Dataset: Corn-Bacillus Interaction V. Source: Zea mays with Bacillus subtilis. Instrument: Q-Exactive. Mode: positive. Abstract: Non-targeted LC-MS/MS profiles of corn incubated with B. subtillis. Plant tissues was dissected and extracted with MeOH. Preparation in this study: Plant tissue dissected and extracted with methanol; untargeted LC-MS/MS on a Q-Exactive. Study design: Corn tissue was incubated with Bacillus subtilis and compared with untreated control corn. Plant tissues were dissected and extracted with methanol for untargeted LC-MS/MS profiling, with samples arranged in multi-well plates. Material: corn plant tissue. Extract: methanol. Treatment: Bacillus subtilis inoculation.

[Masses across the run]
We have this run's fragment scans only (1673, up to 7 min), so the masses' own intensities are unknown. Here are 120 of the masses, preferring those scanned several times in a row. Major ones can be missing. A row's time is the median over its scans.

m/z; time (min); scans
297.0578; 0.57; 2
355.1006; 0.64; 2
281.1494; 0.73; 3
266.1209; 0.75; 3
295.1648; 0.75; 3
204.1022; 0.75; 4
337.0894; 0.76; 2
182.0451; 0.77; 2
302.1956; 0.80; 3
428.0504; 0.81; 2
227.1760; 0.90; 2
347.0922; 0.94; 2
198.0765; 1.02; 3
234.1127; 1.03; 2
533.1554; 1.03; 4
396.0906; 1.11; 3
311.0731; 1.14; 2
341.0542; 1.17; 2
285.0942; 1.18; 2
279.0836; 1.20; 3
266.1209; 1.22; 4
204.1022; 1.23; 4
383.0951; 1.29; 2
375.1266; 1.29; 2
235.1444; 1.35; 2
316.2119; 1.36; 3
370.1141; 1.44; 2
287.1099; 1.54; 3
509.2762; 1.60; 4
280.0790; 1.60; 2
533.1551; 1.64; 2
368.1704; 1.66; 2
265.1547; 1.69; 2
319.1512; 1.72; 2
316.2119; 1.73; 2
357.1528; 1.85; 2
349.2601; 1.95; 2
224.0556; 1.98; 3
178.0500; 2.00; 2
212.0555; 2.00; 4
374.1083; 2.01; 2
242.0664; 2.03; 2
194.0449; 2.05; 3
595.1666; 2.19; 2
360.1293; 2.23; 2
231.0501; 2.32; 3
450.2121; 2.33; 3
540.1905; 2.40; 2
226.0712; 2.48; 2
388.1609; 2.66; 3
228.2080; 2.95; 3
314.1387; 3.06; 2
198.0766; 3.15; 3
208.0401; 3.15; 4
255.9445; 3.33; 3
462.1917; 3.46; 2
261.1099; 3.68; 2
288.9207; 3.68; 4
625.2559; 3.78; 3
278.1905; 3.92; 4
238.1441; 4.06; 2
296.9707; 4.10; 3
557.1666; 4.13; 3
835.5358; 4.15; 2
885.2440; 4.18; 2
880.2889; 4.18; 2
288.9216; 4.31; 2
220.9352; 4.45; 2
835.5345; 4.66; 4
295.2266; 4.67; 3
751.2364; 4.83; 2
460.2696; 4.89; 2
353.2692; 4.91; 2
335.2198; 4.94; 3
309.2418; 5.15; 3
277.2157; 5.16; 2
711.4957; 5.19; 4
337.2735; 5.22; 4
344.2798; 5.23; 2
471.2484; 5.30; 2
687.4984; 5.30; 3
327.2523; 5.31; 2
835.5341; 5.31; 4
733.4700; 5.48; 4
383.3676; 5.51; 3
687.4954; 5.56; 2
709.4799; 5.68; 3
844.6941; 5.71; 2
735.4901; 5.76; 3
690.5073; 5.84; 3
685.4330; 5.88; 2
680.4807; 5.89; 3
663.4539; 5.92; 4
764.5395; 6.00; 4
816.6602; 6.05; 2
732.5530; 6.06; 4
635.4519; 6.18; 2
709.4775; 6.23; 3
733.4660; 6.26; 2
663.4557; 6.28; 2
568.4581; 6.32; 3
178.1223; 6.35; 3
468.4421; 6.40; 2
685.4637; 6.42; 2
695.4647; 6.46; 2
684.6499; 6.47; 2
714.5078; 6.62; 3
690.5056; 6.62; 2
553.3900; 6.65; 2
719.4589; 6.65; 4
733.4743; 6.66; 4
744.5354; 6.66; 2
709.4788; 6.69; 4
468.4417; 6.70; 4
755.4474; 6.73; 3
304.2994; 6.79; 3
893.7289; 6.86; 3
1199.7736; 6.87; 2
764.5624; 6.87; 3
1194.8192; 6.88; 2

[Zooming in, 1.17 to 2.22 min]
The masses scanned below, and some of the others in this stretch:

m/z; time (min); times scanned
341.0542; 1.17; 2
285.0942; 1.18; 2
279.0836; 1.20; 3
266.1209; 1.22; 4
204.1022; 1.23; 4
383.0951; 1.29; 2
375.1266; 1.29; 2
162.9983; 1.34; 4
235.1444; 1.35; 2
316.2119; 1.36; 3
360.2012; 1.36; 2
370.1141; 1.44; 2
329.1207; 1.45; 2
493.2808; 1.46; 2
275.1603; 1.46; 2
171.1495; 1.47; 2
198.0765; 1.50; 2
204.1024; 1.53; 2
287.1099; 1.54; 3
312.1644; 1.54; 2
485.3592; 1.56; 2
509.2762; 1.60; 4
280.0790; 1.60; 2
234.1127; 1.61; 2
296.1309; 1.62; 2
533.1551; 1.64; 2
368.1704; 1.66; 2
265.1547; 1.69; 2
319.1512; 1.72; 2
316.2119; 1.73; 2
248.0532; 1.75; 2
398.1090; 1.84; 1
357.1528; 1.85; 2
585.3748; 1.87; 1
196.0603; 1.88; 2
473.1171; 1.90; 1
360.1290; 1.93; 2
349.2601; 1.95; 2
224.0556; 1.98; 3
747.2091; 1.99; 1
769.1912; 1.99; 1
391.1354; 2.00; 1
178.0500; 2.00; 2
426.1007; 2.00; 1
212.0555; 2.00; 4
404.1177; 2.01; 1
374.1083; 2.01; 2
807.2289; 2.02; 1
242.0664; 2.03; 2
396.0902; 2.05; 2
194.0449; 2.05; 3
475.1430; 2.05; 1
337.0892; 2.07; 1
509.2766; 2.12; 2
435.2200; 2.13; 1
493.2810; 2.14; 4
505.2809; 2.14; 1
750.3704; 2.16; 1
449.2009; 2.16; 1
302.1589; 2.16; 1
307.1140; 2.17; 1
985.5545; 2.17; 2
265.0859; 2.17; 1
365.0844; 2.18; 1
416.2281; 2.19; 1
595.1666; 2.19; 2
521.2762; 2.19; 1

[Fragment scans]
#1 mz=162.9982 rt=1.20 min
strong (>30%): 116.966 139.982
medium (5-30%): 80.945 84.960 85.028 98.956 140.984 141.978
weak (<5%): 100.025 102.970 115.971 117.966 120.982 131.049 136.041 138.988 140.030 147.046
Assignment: Likely inorganic or metal-containing ion. (p = 0.80)

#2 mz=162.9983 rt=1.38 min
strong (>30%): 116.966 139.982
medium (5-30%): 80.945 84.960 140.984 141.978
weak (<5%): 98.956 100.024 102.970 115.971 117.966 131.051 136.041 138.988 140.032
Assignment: Likely inorganic or metal-containing ion. (p = 0.80)

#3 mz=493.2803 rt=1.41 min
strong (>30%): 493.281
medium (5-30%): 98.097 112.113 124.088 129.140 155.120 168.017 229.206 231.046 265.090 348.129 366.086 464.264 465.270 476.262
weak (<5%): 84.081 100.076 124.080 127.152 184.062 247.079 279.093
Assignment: The ion is C28H37N4O4+. A better scan would help confirm this.

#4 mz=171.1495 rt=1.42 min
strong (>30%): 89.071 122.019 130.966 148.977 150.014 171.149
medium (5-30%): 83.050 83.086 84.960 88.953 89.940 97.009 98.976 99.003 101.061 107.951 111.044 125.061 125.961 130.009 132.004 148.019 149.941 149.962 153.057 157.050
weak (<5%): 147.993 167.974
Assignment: Ion formula probably C9H19N2O+. A better scan would help confirm this. Some main peaks are unassigned, so the spectrum may be mixed.

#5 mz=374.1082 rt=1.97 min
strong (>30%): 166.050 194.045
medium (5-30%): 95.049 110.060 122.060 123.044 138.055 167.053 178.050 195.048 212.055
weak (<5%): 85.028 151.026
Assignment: Level 3: C15H19NO10 | [M+H]+ | DIMBOA + O-Hex or isomer | COc1ccc2c(c1)OC(OC1OC(CO)C(O)C(O)C1O)C(=O)N2O. Belongs to Organooxygen compounds.

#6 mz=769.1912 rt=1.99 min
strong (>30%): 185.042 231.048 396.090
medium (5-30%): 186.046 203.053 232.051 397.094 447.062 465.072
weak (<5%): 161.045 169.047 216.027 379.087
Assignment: Comes out with scan 5, and together they fit one molecule, C15H19NO10, as [M+H]+ there and [2M+Na]+ here. That would make the ion C30H38N2NaO20+.

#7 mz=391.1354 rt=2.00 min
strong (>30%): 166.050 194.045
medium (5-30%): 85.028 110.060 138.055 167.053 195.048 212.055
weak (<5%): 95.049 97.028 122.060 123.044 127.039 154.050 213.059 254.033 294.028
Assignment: Appears at about the same time as scan 5, and the two masses fit one molecule, C15H19NO10, as [M+H]+ there and [M+NH4]+ here. [M+NH4]+ of C15H19NO10: DIMBOA + O-Hex, COc1ccc2c(c1)OC(OC1OC(CO)C(O)C(O)C1O)C(=O)N2O, or an isomer much like it. (p = 0.90) Likely class: Organooxygen compounds.

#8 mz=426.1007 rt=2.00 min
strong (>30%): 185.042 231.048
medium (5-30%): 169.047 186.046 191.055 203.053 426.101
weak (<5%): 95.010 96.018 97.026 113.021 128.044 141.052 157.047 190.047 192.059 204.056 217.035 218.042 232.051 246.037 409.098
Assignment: Likely formula C16H21NO11 ([M+Na]+, ion C16H21NNaO11+). (p = 0.96). Likely class: Organooxygen compounds.
Chance of each structure for C16H21NO11 [M+Na]+: COc1ccc2c(c1OC)OC(OC1OC(CO)C(O)C(O)C1O)C(=O)N2O, p=0.46 | COc1ccc2c(c1)OC(O)(C1(O)C(O)OC(CO)C(O)C1O)C(=O)N2OC, p=0.05 | COc1cc2c(cc1OC)N(O)C(=O)C(OC1OC(CO)C(O)C(O)C1O)O2 (in silico), p=0.04 | COc1c(CO)ccc2c1OC(OC1OC(CO)C(O)C(O)C1O)C(=O)N2O, p=0.04 | none of these, p=0.41

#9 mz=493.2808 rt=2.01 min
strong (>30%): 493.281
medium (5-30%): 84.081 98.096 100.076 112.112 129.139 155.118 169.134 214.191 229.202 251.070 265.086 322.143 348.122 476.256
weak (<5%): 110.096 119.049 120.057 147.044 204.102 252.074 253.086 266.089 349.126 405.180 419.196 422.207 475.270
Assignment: Likely formula C28H36N4O4 ([M+H]+, ion C28H37N4O4+). (p = 0.99).
Chance of each structure for C28H36N4O4 [M+H]+: O=C1C2c3cc(ccc3OC2c2ccc(O)cc2)C2CC(O)=NCCCN1CCCCNCCCN2, p=0.28 | O=C1CC2NCCCNCCCCN(CCCN1)C(=O)C=Cc1ccc(O)c(c1)Oc1ccc2cc1, p=0.17 | O=C1CC2NCCCCNCCCN(CCCN1)C(=O)C1c3cc2ccc3OC1c1ccc(O)cc1, p=0.05 | O=C1CC2NCCCNCCCCN(CCCN1)C(=O)C1c3c(cccc32)OC1c1ccc(O)cc1, p=0.04 | none of these, p=0.46

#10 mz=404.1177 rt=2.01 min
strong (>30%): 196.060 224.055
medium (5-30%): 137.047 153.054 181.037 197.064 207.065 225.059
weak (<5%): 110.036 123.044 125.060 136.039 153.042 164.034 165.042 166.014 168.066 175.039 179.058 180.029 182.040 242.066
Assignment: Appears at about the same time as scan 8, and together they fit one molecule, C16H21NO11, as [M+Na]+ there and [M+H]+ here. Losses from the precursor: C6H12O6 to 224.055. Tentatively COc1ccc2c(c1OC)OC(OC1OC(CO)C(O)C(O)C1O)C(=O)N2O or a related isomer (C16H21NO11, [M+H]+). (p = 0.58) Likely class: Organooxygen compounds.

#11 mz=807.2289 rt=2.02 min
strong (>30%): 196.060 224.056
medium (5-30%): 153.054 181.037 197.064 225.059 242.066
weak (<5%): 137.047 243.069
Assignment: Appears at about the same time as scan 10, and the two masses fit one molecule, C16H21NO11, as [M+H]+ there and [2M+H]+ here. So this ion is probably C32H43N2O22+.

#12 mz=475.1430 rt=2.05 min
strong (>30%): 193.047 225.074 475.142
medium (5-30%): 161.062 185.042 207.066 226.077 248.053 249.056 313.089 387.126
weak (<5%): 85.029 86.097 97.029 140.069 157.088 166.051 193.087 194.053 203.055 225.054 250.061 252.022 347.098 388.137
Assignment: Likely formula C18H28O13 ([M+Na]+, ion C18H28NaO13+). (p = 0.94)

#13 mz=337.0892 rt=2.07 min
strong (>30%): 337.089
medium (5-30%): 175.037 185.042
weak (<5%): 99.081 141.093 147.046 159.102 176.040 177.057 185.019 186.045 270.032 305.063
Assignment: Likely formula C14H18O8 ([M+Na]+, ion C14H18NaO8+). (p = 0.97).
Chance of each structure for C14H18O8 [M+Na]+: COC(=O)c1ccccc1OC1OC(CO)C(O)C(O)C1O, p=0.48 | none of these, p=0.52

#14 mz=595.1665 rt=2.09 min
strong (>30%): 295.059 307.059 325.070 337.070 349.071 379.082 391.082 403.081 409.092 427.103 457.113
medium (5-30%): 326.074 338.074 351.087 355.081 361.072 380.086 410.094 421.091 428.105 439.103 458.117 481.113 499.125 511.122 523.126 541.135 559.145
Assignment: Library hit: Vicenin 2; C27H30O15; [M+H]+; c1(C2OC(CO)C(O)C(O)C2O)c(O)c(C2OC(CO)C(O)C(O)C2O)c(O)c2c(=O)cc(-c3ccc(O)cc3)oc12. Alternative with the same formula: 5,7-dihydroxy-3-(4-hydroxyphenyl)-6,8-bis[3,4,5-trihydroxy-6-(hydroxymethyl)oxan-2-yl]chromen-4-one (O=c1c(-c2ccc(O)cc2)coc2c(C3OC(CO)C(O)C(O)C3O)c(O)c(C3OC(CO)C(O)C(O)C3O)c(O)c12). Class: Flavonoids.

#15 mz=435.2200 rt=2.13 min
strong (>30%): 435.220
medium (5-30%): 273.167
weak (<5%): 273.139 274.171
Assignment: Likely formula C18H36O10 ([M+Na]+, ion C18H36NaO10+). (p = 0.97)

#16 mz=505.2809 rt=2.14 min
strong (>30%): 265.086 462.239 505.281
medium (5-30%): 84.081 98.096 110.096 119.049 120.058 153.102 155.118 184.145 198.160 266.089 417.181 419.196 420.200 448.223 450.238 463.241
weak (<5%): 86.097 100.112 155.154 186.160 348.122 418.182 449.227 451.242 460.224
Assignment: Fragment formulas: 462.239 C27H32N3O4+, 265.086 C17H13O3+, 153.102 C8H13N2O+. Ion formula probably C29H37N4O4+. (p = 0.59)

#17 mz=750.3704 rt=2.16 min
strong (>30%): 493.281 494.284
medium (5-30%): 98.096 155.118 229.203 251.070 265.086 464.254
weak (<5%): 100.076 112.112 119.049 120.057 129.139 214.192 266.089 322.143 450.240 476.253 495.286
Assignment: Small ions: 155.118 C8H15N2O+, 98.096 C6H12N+.

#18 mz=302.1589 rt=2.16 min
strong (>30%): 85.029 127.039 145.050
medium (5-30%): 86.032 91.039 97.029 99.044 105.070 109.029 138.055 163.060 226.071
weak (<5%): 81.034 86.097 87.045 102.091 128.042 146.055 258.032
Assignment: [M+NH4]+ of C14H20O6: Phenylethyl 2-Glucoside, OCC1OC(OCCc2ccccc2)C(O)C(O)C1O, or an isomer much like it. (p = 0.90) Likely class: Organooxygen compounds.

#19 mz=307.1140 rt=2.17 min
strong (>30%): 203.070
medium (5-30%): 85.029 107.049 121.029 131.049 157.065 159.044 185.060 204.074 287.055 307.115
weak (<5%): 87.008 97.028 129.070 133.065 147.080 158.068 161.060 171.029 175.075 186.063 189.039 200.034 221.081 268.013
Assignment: Comes out with scan 18, and the two masses fit one molecule, C14H20O6, as [M+NH4]+ there and [M+Na]+ here. [M+Na]+ of C14H20O6; probably Phenylethyl 2-Glucoside, OCC1OC(OCCc2ccccc2)C(O)C(O)C1O or a near isomer. This ion alone may not settle the call. (p = 0.73)

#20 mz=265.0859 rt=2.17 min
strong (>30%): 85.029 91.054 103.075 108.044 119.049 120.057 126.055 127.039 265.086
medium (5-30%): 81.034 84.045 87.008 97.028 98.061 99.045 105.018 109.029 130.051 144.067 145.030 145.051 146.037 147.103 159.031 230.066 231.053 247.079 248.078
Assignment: Small ions: 126.055 C6H8NO2+, 108.044 C6H6NO+, 103.075 C5H11O2+, 91.054 C7H7+, 85.029 C4H5O2+. Possible markers: 91.054 (benzyl or tropylium). Candidate ion formulas, none certain: C9H17N2O5S+ 0.16.

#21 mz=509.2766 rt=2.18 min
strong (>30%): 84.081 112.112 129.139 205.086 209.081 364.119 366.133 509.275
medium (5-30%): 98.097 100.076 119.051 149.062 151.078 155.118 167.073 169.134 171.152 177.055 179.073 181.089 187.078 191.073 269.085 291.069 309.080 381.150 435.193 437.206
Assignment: Fragments: 129.139 C7H17N2+, 112.112 C7H14N+. Likely formula C28H36N4O5 ([M+H]+, ion C28H37N4O5+). (p = 0.75)

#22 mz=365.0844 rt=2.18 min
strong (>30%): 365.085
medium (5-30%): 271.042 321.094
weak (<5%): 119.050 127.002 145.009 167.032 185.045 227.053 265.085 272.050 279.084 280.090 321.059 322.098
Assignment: Losses from the precursor: CO2 to 321.094, C3H2O3 to 279.084. Fragments: 321.094 C14H18NaO7+, 271.042 C9H12NaO8+. Tentatively O=C(O)CC(=O)OCC1OC(Oc2ccccc2)C(O)C(O)C1O or a related isomer (C15H18O9, [M+Na]+). (p = 0.67)

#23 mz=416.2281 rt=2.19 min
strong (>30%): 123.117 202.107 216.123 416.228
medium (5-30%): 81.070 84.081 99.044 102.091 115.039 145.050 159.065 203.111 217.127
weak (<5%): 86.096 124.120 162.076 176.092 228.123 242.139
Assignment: Fragments: 216.123 C10H18NO4+, 202.107 C9H16NO4+, 123.117 C9H15+. Likely formula C20H33NO8 ([M+H]+, ion C20H34NO8+). (p = 0.95)

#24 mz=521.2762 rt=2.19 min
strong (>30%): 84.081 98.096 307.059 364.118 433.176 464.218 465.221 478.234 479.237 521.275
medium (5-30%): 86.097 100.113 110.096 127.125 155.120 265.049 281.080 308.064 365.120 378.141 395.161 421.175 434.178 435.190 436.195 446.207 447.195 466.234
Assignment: Likely formula C29H36N4O5 ([M+H]+, ion C29H37N4O5+). (p = 0.93)

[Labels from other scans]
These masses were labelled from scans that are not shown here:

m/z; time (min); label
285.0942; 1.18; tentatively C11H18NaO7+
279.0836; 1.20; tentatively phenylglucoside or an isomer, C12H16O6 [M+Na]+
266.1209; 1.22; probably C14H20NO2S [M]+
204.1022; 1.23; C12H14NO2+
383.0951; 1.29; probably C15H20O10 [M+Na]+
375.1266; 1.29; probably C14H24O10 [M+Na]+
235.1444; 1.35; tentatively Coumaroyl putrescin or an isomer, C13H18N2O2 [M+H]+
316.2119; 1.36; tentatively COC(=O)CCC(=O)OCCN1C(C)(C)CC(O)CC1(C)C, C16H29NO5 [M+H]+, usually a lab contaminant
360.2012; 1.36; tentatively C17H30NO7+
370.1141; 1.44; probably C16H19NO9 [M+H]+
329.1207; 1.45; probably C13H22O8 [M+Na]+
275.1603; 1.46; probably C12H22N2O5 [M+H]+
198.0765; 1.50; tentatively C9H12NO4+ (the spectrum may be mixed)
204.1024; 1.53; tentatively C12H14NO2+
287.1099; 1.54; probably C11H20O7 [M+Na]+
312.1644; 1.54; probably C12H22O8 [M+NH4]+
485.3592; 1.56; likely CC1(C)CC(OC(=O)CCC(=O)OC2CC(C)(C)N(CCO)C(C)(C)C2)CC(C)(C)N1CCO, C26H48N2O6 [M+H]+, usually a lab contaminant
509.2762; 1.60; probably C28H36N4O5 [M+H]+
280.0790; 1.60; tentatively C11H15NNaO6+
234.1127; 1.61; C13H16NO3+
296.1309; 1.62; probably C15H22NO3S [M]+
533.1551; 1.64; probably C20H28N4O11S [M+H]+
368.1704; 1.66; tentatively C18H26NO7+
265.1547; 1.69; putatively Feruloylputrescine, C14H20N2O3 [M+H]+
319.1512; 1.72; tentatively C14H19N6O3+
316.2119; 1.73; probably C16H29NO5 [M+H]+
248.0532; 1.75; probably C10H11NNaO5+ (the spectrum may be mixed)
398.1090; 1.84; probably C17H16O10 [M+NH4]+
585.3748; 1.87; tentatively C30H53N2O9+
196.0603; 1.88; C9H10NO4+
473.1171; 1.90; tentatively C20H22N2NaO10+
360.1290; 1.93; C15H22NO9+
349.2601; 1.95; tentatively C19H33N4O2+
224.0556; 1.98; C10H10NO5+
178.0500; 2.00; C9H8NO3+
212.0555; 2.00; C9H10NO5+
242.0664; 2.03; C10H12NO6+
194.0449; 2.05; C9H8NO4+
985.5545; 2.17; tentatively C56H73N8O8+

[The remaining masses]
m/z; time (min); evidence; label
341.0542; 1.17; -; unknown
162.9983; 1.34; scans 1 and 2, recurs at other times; probably an inorganic or metal-containing ion (perhaps background, or a peak's tail)
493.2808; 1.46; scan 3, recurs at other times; probably C28H37N4O4+ (perhaps background, or a peak's tail)
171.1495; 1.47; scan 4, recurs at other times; tentatively C9H19N2O+ (the spectrum may be mixed) (perhaps background, or a peak's tail)
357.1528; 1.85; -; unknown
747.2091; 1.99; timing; probably [2M+H]+ of the molecule that gives 391.1354 (DIMBOA + O-Hex or an isomer)
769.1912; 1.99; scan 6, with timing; probably [2M+Na]+ of the molecule that gives 391.1354 (DIMBOA + O-Hex or an isomer)
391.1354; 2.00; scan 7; DIMBOA + O-Hex or an isomer, C15H19NO10 [M+NH4]+
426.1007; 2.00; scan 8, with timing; probably [M+Na]+ of the molecule that gives 404.1177 (C16H21NO11)
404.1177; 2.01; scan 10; tentatively COc1ccc2c(c1OC)OC(OC1OC(CO)C(O)C(O)C1O)C(=O)N2O or an isomer, C16H21NO11 [M+H]+
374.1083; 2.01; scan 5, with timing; probably [M+H]+ of the molecule that gives 391.1354 (DIMBOA + O-Hex or an isomer)
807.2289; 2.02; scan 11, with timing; probably [2M+H]+ of the molecule that gives 404.1177 (C16H21NO11)
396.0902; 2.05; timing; probably [M+Na]+ of the molecule that gives 391.1354 (DIMBOA + O-Hex or an isomer)
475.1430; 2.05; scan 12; probably C18H28O13 [M+Na]+
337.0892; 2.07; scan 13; probably C14H18O8 [M+Na]+
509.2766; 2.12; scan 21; probably C28H36N4O5 [M+H]+
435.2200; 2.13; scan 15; probably C18H36O10 [M+Na]+
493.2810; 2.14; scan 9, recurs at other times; probably C28H36N4O4 [M+H]+ (perhaps background, or a peak's tail)
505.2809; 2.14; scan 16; tentatively C29H37N4O4+
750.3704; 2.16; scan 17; unknown
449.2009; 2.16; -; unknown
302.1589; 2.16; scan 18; Phenylethyl 2-Glucoside or an isomer, C14H20O6 [M+NH4]+
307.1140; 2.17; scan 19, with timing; probably [M+Na]+ of the molecule that gives 302.1589 (Phenylethyl 2-Glucoside or an isomer)
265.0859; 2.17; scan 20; unknown
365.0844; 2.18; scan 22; tentatively O=C(O)CC(=O)OCC1OC(Oc2ccccc2)C(O)C(O)C1O or an isomer, C15H18O9 [M+Na]+
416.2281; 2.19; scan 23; probably C20H33NO8 [M+H]+
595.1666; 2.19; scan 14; putatively Vicenin 2 or an isomer, C27H30O15 [M+H]+
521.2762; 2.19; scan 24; probably C29H36N4O5 [M+H]+

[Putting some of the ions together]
- At 2.00 min, 5 masses probably come from one molecule, DIMBOA + O-Hex or an isomer (C15H19NO10): 391.1354 [M+NH4]+, 374.1083 [M+H]+, 396.0902 [M+Na]+, 747.2091 [2M+H]+ and 769.1912 [2M+Na]+.
- At 2.01 min, 3 masses probably come from one molecule, tentatively COc1ccc2c(c1OC)OC(OC1OC(CO)C(O)C(O)C1O)C(=O)N2O or an isomer (C16H21NO11): 404.1177 [M+H]+, 426.1007 [M+Na]+ and 807.2289 [2M+H]+.
- At 2.16 min, 2 masses probably come from one molecule, Phenylethyl 2-Glucoside or an isomer (C14H20O6): 302.1589 [M+NH4]+ and 307.1140 [M+Na]+.